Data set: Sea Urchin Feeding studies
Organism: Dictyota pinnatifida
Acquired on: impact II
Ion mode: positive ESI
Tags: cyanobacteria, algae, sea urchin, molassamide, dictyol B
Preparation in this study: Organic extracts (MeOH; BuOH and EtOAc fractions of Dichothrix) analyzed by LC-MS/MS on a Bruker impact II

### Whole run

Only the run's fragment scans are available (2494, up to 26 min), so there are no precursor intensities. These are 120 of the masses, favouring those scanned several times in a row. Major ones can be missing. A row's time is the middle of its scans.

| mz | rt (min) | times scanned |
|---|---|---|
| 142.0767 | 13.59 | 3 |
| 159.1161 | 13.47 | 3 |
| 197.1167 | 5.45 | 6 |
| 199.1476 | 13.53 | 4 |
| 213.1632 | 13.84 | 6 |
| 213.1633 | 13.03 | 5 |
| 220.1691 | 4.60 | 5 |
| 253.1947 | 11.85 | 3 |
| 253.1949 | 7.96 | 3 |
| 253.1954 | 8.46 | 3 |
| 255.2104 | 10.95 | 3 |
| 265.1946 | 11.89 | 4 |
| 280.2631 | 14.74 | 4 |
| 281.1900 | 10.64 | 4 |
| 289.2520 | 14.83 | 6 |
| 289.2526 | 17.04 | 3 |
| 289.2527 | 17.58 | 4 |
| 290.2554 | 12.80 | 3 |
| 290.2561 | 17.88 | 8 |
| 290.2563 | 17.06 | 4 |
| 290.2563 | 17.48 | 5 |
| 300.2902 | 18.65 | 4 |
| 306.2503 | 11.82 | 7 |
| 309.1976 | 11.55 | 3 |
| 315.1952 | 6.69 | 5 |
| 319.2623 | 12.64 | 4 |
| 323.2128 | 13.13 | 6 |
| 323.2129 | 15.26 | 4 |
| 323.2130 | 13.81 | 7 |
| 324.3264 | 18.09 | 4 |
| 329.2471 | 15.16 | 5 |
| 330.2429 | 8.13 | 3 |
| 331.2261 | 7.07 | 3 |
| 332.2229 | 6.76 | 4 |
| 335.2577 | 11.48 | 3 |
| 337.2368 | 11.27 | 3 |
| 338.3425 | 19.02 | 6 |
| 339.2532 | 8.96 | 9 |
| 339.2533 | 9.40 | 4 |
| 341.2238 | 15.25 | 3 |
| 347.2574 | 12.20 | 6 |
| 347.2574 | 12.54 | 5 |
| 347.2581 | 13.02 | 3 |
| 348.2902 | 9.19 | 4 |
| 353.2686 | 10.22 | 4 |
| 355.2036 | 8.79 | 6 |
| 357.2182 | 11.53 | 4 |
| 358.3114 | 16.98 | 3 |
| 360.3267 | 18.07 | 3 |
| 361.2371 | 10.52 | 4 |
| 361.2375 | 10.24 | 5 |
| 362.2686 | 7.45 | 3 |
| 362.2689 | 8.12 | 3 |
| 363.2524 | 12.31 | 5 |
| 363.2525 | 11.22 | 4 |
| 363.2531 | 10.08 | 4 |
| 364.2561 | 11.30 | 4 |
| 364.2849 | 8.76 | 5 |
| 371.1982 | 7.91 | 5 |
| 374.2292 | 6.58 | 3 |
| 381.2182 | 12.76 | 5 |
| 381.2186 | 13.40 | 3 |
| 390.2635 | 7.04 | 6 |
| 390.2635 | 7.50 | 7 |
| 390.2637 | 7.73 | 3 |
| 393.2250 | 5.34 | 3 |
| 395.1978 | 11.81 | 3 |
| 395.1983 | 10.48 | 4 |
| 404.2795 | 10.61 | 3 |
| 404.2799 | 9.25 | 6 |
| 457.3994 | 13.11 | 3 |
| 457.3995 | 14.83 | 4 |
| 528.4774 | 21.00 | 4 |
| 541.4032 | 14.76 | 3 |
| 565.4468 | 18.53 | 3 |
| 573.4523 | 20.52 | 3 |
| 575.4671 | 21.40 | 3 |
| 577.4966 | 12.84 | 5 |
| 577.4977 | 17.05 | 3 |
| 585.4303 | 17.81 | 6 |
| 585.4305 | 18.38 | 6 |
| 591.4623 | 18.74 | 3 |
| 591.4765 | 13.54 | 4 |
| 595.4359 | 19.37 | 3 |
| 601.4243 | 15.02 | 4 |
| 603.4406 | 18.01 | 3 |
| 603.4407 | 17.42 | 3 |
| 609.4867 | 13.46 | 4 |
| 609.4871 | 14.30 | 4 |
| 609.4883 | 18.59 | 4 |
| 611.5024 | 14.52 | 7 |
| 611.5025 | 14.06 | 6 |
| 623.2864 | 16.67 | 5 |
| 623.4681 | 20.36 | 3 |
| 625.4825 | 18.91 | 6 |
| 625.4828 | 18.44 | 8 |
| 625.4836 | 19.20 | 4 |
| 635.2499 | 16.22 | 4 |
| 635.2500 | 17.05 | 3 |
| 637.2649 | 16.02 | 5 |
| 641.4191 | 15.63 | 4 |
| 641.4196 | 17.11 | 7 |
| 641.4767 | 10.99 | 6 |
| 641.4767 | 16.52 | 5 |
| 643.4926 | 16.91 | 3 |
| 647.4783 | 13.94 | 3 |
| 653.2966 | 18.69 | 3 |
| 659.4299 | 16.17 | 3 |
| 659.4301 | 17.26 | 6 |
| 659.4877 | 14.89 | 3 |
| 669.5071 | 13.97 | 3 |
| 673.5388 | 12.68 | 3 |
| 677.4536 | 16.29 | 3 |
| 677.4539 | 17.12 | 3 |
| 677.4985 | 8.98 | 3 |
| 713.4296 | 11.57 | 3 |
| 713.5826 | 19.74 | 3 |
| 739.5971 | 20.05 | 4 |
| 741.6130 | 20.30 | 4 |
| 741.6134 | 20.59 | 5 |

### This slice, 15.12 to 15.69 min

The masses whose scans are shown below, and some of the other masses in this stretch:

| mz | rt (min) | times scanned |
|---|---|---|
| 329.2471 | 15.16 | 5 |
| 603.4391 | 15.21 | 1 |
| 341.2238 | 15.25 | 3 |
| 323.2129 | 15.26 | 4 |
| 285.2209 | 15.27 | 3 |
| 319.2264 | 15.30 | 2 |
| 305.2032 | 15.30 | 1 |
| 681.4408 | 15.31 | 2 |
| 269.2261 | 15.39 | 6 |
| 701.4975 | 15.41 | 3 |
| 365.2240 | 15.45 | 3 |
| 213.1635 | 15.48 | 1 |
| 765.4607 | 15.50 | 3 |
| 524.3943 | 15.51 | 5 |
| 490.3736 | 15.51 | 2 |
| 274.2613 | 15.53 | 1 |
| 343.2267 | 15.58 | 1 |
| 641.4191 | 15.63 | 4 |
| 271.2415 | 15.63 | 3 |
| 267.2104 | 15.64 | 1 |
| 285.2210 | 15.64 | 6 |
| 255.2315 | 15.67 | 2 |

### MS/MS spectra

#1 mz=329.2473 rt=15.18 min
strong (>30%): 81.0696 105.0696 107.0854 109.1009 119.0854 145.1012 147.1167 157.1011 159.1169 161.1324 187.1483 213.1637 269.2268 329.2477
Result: Ion formula C22H33O2+; adduct and structure open. Estimated probability 1.00.
Annotated peaks:
329.2477 = precursor
269.2268 = C20H29+ loss of C2H4O2
213.1637 = C16H21+ loss of C6H12O2
161.1324 = C12H17+ loss of C10H16O2
119.0854 = C9H11+
109.1009 = C8H13+
107.0854 = C8H11+
105.0696 = C8H9+
81.0696 = C6H9+

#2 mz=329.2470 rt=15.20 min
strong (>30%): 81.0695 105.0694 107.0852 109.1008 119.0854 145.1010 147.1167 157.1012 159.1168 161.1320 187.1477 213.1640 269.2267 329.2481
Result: Ion formula C22H33O2+; adduct and structure open. Estimated probability 1.00.
Annotated peaks:
329.2481 = precursor
269.2267 = C20H29+ loss of C2H4O2
213.1640 = C16H21+ loss of C6H12O2
161.1320 = C12H17+ loss of C10H16O2
119.0854 = C9H11+
109.1008 = C8H13+
107.0852 = C8H11+
105.0694 = C8H9+
81.0695 = C6H9+

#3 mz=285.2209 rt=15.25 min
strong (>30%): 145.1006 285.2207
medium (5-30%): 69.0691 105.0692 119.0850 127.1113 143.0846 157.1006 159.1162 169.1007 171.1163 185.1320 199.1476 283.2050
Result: Ion formula C20H29O+; adduct and structure open. Estimated probability 1.00.
Annotated peaks:
285.2207 = precursor
119.0850 = C9H11+ loss of C11H18O
105.0692 = C8H9+ loss of C12H20O
69.0691 = C5H9+

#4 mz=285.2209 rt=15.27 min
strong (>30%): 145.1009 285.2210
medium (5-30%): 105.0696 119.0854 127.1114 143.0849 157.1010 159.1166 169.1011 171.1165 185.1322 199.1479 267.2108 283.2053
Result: Ion formula C20H29O+; adduct and structure open. Estimated probability 1.00.
Annotated peaks:
285.2210 = precursor
267.2108 = C20H27+ loss of H2O
119.0854 = C9H11+ loss of C11H18O
105.0696 = C8H9+ loss of C12H20O

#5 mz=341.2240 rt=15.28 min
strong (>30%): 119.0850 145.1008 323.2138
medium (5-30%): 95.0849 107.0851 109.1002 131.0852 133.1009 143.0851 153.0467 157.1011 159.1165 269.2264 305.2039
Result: Mass differences fit H2O to 323.2138. Fragments with one fitting formula: 119.0850 C9H11+, 109.1002 C8H13+, 107.0851 C8H11+, 95.0849 C7H11+. Candidate ion formulas, none certain: C20H34ClO2+ 0.17; C18H33N2O2S+ 0.10.

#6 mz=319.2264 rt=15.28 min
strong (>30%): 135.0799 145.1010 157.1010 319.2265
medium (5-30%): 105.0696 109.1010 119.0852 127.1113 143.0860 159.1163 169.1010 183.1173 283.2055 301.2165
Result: Ion formula C20H31O3+; adduct and structure open. Estimated probability 1.00.
Annotated peaks:
319.2265 = precursor
301.2165 = C20H29O2+ loss of H2O
283.2055 = C20H27O+ loss of 2 H2O
135.0799 = C9H11O+ loss of C11H20O2
119.0852 = C9H11+
109.1010 = C8H13+
105.0696 = C8H9+

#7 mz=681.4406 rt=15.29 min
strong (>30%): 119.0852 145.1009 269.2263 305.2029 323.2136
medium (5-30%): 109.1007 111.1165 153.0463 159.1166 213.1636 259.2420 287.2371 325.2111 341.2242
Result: Fragments with one fitting formula: 119.0852 C9H11+, 111.1165 C8H15+, 109.1007 C8H13+.

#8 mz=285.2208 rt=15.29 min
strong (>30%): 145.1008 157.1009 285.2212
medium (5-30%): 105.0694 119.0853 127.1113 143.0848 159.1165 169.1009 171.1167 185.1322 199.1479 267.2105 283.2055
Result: Ion formula C20H29O+; adduct and structure open. Estimated probability 1.00.
Annotated peaks:
285.2212 = precursor
267.2105 = C20H27+ loss of H2O
119.0853 = C9H11+ loss of C11H18O
105.0694 = C8H9+ loss of C12H20O

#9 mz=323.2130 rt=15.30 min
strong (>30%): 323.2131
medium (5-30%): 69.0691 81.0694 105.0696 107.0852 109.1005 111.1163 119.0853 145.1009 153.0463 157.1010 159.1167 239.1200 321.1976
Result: Fragments with one fitting formula: 119.0853 C9H11+, 111.1163 C8H15+, 109.1005 C8H13+, 107.0852 C8H11+, 105.0696 C8H9+, 81.0694 C6H9+, 69.0691 C5H9+. Candidate ion formulas, none certain: C20H32ClO+ 0.20.

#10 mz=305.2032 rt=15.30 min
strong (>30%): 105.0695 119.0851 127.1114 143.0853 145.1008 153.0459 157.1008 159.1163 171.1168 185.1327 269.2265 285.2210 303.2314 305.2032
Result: Mass differences fit HCl to 269.2265. Fragments with one fitting formula: 119.0851 C9H11+, 105.0695 C8H9+.

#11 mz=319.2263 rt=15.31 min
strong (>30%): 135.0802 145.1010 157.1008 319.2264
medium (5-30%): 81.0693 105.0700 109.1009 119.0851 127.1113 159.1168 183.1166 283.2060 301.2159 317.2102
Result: Ion formula C20H31O3+; adduct and structure open. Estimated probability 1.00.
Annotated peaks:
319.2264 = precursor
301.2159 = C20H29O2+ loss of H2O
283.2060 = C20H27O+ loss of 2 H2O
135.0802 = C9H11O+ loss of C11H20O2
119.0851 = C9H11+
109.1009 = C8H13+
105.0700 = C8H9+
81.0693 = C6H9+

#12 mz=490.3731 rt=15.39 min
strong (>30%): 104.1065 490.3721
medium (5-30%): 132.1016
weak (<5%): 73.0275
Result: [M+H]+ of C26H51NO7; a weak lead is LDGCC 16:0, CCCCCCCCCCCCCCCC(=O)OCC(O)COC(OCC[N+](C)(C)C)C(=O)[O-] or something close to it. Estimated probability 0.54.
Chance of each structure for C26H51NO7 [M+H]+:
0.42 LDGCC 16:0, CCCCCCCCCCCCCCCC(=O)OCC(O)COC(OCC[N+](C)(C)C)C(=O)[O-]
0.58 something else
Annotated peaks:
490.3721 = precursor
132.1016 = C6H14NO2+
104.1065 = C5H14NO+
73.0275 = C3H5O2+

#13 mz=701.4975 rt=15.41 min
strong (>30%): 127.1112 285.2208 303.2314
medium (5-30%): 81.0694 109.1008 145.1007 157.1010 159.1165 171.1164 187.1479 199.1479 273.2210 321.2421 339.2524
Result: Tentative composition C42H69O8+. Estimated probability 0.63.
Annotated peaks:
339.2524 = C20H35O4+
321.2421 = C20H33O3+
303.2314 = C20H31O2+
285.2208 = C20H29O+
273.2210 = C19H29O+
109.1008 = C8H13+
81.0694 = C6H9+

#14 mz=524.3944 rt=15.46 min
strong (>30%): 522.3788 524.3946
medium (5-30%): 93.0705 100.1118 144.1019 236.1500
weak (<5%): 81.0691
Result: Level 3: LDGTS 20:3 | C30H53NO6 | [M+H]+.
Annotated peaks:
524.3946 = precursor
144.1019 = C7H14NO2+
100.1118 = C6H14N+
93.0705 = C7H9+
81.0691 = C6H9+

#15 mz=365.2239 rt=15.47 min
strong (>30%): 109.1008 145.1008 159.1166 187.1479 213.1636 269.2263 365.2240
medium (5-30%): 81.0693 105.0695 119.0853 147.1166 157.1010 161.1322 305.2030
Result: Mass differences fit C2H4O2 to 305.2030. Fragments with one fitting formula: 161.1322 C12H17+, 119.0853 C9H11+, 109.1008 C8H13+, 105.0695 C8H9+, 81.0693 C6H9+. Candidate ion formulas, none certain: C22H34ClO2+ 0.19. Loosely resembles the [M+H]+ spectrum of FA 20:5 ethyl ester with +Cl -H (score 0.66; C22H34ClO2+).

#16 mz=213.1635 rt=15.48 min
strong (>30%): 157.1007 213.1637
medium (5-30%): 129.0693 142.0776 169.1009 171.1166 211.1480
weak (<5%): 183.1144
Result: Ion formula C16H21+; adduct and structure open. Estimated probability 0.98.
Annotated peaks:
213.1637 = precursor
142.0776 = C11H10+•
129.0693 = C10H9+ loss of C6H12

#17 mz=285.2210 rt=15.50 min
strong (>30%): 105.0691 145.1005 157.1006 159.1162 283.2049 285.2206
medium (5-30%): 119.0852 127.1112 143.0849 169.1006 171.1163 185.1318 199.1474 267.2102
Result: Ion formula C20H29O+; adduct and structure open. Estimated probability 1.00.
Annotated peaks:
285.2206 = precursor
267.2102 = C20H27+ loss of H2O
119.0852 = C9H11+ loss of C11H18O
105.0691 = C8H9+ loss of C12H20O

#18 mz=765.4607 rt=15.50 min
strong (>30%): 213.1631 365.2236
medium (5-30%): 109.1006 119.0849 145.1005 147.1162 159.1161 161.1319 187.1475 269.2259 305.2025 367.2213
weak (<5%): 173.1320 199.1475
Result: Fragments with one fitting formula: 161.1319 C12H17+, 119.0849 C9H11+, 109.1006 C8H13+.

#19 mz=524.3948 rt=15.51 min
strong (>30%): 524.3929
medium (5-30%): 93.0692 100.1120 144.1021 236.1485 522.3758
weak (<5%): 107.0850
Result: lyso-DGTS or lyso-DGTA betaine lipid; LDGTS 20:3; C30H53NO6; [M+H]+. Double-bond position and branching are not determined.
Annotated peaks:
524.3929 = precursor
236.1485 = C10H22NO5+
144.1021 = C7H14NO2+
107.0850 = C8H11+
100.1120 = C6H14N+
93.0692 = C7H9+

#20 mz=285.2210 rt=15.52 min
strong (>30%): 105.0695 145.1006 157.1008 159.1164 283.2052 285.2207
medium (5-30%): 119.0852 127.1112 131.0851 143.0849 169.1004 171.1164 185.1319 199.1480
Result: Ion formula C20H29O+; adduct and structure open. Estimated probability 1.00.
Annotated peaks:
285.2207 = precursor
119.0852 = C9H11+ loss of C11H18O
105.0695 = C8H9+ loss of C12H20O

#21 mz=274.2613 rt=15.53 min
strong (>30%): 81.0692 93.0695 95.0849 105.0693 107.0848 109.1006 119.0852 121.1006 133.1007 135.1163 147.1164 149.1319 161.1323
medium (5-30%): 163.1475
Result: Tentative composition C20H33+. The selected precursor is its M+1 isotope peak. Estimated probability 0.81.

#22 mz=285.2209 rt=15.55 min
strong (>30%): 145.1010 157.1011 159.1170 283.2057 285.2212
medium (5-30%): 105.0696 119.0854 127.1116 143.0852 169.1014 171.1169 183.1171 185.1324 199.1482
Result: Ion formula C20H29O+; adduct and structure open. Estimated probability 1.00.
Annotated peaks:
285.2212 = precursor
119.0854 = C9H11+ loss of C11H18O
105.0696 = C8H9+ loss of C12H20O

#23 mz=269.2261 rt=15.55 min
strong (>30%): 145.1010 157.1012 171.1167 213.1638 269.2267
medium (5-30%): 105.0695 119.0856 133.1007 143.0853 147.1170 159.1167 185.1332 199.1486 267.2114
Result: Ion formula C20H29+; adduct and structure open. Estimated probability 0.99.
Annotated peaks:
269.2267 = precursor
213.1638 = C16H21+ loss of C4H8
119.0856 = C9H11+ loss of C11H18
105.0695 = C8H9+ loss of C12H20

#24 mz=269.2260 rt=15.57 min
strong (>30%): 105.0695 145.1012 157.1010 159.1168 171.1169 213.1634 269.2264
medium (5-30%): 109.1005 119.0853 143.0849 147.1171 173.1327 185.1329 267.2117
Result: Ion formula C20H29+; adduct and structure open. Estimated probability 0.99.
Annotated peaks:
269.2264 = precursor
213.1634 = C16H21+ loss of C4H8
119.0853 = C9H11+ loss of C11H18
109.1005 = C8H13+ loss of C12H16
105.0695 = C8H9+ loss of C12H20

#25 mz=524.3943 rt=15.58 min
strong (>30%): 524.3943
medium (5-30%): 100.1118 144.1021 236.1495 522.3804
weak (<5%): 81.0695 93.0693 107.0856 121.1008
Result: LDGTS 20:3, C30H53NO6, [M+H]+; lyso-DGTS or lyso-DGTA betaine lipid by its class-specific fragments.
Annotated peaks:
524.3943 = precursor
236.1495 = C10H22NO5+
144.1021 = C7H14NO2+
107.0856 = C8H11+
100.1118 = C6H14N+
93.0693 = C7H9+
81.0695 = C6H9+

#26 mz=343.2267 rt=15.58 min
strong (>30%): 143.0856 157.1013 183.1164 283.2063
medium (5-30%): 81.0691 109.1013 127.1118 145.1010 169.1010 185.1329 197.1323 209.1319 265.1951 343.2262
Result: Ion formula C22H31O3+; adduct and structure open. Estimated probability 1.00.
Annotated peaks:
343.2262 = precursor
283.2063 = C20H27O+ loss of C2H4O2
265.1951 = C20H25+ loss of C2H6O3
209.1319 = C16H17+ loss of C6H14O3
109.1013 = C8H13+
81.0691 = C6H9+

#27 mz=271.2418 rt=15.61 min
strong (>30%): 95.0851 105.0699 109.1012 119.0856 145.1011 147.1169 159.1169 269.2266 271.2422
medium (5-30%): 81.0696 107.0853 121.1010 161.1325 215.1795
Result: Ion formula C20H31+; adduct and structure open. Estimated probability 1.00.
Annotated peaks:
271.2422 = precursor
215.1795 = C16H23+ loss of C4H8
161.1325 = C12H17+ loss of C8H14
119.0856 = C9H11+ loss of C11H20
109.1012 = C8H13+ loss of C12H18
107.0853 = C8H11+ loss of C12H20
105.0699 = C8H9+ loss of C12H22
95.0851 = C7H11+ loss of C13H20
81.0696 = C6H9+ loss of C14H22

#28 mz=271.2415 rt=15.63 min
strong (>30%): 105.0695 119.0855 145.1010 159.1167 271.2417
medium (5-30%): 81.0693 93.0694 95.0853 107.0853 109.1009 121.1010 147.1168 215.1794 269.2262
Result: Ion formula C20H31+; adduct and structure open. Estimated probability 1.00.
Annotated peaks:
271.2417 = precursor
215.1794 = C16H23+ loss of C4H8
119.0855 = C9H11+ loss of C11H20
109.1009 = C8H13+ loss of C12H18
107.0853 = C8H11+ loss of C12H20
105.0695 = C8H9+ loss of C12H22
95.0853 = C7H11+ loss of C13H20
93.0694 = C7H9+ loss of C13H22
81.0693 = C6H9+ loss of C14H22

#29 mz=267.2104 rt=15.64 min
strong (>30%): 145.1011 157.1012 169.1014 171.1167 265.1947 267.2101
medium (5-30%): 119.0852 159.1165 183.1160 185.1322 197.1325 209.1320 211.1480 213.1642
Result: Ion formula C20H27+; adduct and structure open. Estimated probability 1.00.
Annotated peaks:
267.2101 = precursor
213.1642 = C16H21+ loss of C4H6
209.1320 = C16H17+ loss of C4H10
119.0852 = C9H11+ loss of C11H16

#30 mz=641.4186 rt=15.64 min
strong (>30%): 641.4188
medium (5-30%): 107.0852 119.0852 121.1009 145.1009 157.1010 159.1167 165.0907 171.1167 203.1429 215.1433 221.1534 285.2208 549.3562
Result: Likely formula C42H56O5 ([M+H]+, ion C42H57O5+). A better scan would help confirm this. Estimated probability 0.72.
Chance of each structure for C42H58O6 [M+H-H2O]+:
0.18 Fucoxanthin, CC(=O)OC1CC(C)(C)C(=C=CC(C)=CC=CC(C)=CC=CC=C(C)C=CC=C(C)C(=O)CC23OC2(C)CC(O)CC3(C)C)C(C)(O)C1
0.82 something else
Annotated peaks:
641.4188 = precursor
549.3562 = C35H49O5+ loss of C7H8
285.2208 = C20H29O+
221.1534 = C14H21O2+
215.1433 = C15H19O+
203.1429 = C14H19O+
165.0907 = C10H13O2+
119.0852 = C9H11+
107.0852 = C8H11+

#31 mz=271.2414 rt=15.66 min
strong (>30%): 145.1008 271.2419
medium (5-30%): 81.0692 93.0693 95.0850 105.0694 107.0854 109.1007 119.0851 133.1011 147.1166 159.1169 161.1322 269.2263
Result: Ion formula C20H31+; adduct and structure open. Estimated probability 1.00.
Annotated peaks:
271.2419 = precursor
161.1322 = C12H17+ loss of C8H14
119.0851 = C9H11+ loss of C11H20
109.1007 = C8H13+ loss of C12H18
107.0854 = C8H11+ loss of C12H20
105.0694 = C8H9+ loss of C12H22
95.0850 = C7H11+ loss of C13H20
93.0693 = C7H9+ loss of C13H22
81.0692 = C6H9+ loss of C14H22

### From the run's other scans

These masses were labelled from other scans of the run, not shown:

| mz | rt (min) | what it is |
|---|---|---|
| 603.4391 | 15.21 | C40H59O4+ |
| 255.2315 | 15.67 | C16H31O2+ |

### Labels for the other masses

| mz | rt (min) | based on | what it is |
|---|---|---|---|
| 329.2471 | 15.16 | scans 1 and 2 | C22H33O2+ |
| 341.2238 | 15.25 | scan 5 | not assigned |
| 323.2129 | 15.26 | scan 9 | not assigned |
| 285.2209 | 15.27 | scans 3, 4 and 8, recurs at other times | C20H29O+ (perhaps background, or a peak's tail) |
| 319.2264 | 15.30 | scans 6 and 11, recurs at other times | C20H31O3+ (perhaps background, or a peak's tail) |
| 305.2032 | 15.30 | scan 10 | not assigned |
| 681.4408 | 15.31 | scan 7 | not assigned |
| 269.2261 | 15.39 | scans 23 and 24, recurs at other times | C20H29+ (perhaps background, or a peak's tail) |
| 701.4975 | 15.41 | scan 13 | tentatively C42H69O8+ |
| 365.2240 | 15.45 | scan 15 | not assigned |
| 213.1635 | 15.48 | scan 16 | C16H21+ |
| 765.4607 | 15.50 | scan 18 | not assigned |
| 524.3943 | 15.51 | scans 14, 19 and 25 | LDGTS 20:3, C30H53NO6 [M+H]+ |
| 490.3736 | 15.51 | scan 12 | tentatively LDGCC 16:0 or an isomer, C26H51NO7 [M+H]+ |
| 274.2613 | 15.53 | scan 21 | perhaps an isotope peak of C20H33+ |
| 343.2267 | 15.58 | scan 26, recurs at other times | C22H31O3+ (perhaps background, or a peak's tail) |
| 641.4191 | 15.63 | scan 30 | probably C42H56O5 [M+H]+ |
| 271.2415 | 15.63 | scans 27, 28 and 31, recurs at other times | C20H31+ (perhaps background, or a peak's tail) |
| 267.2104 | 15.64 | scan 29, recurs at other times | C20H27+ (perhaps background, or a peak's tail) |
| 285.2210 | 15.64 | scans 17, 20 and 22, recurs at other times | C20H29O+ (perhaps background, or a peak's tail) |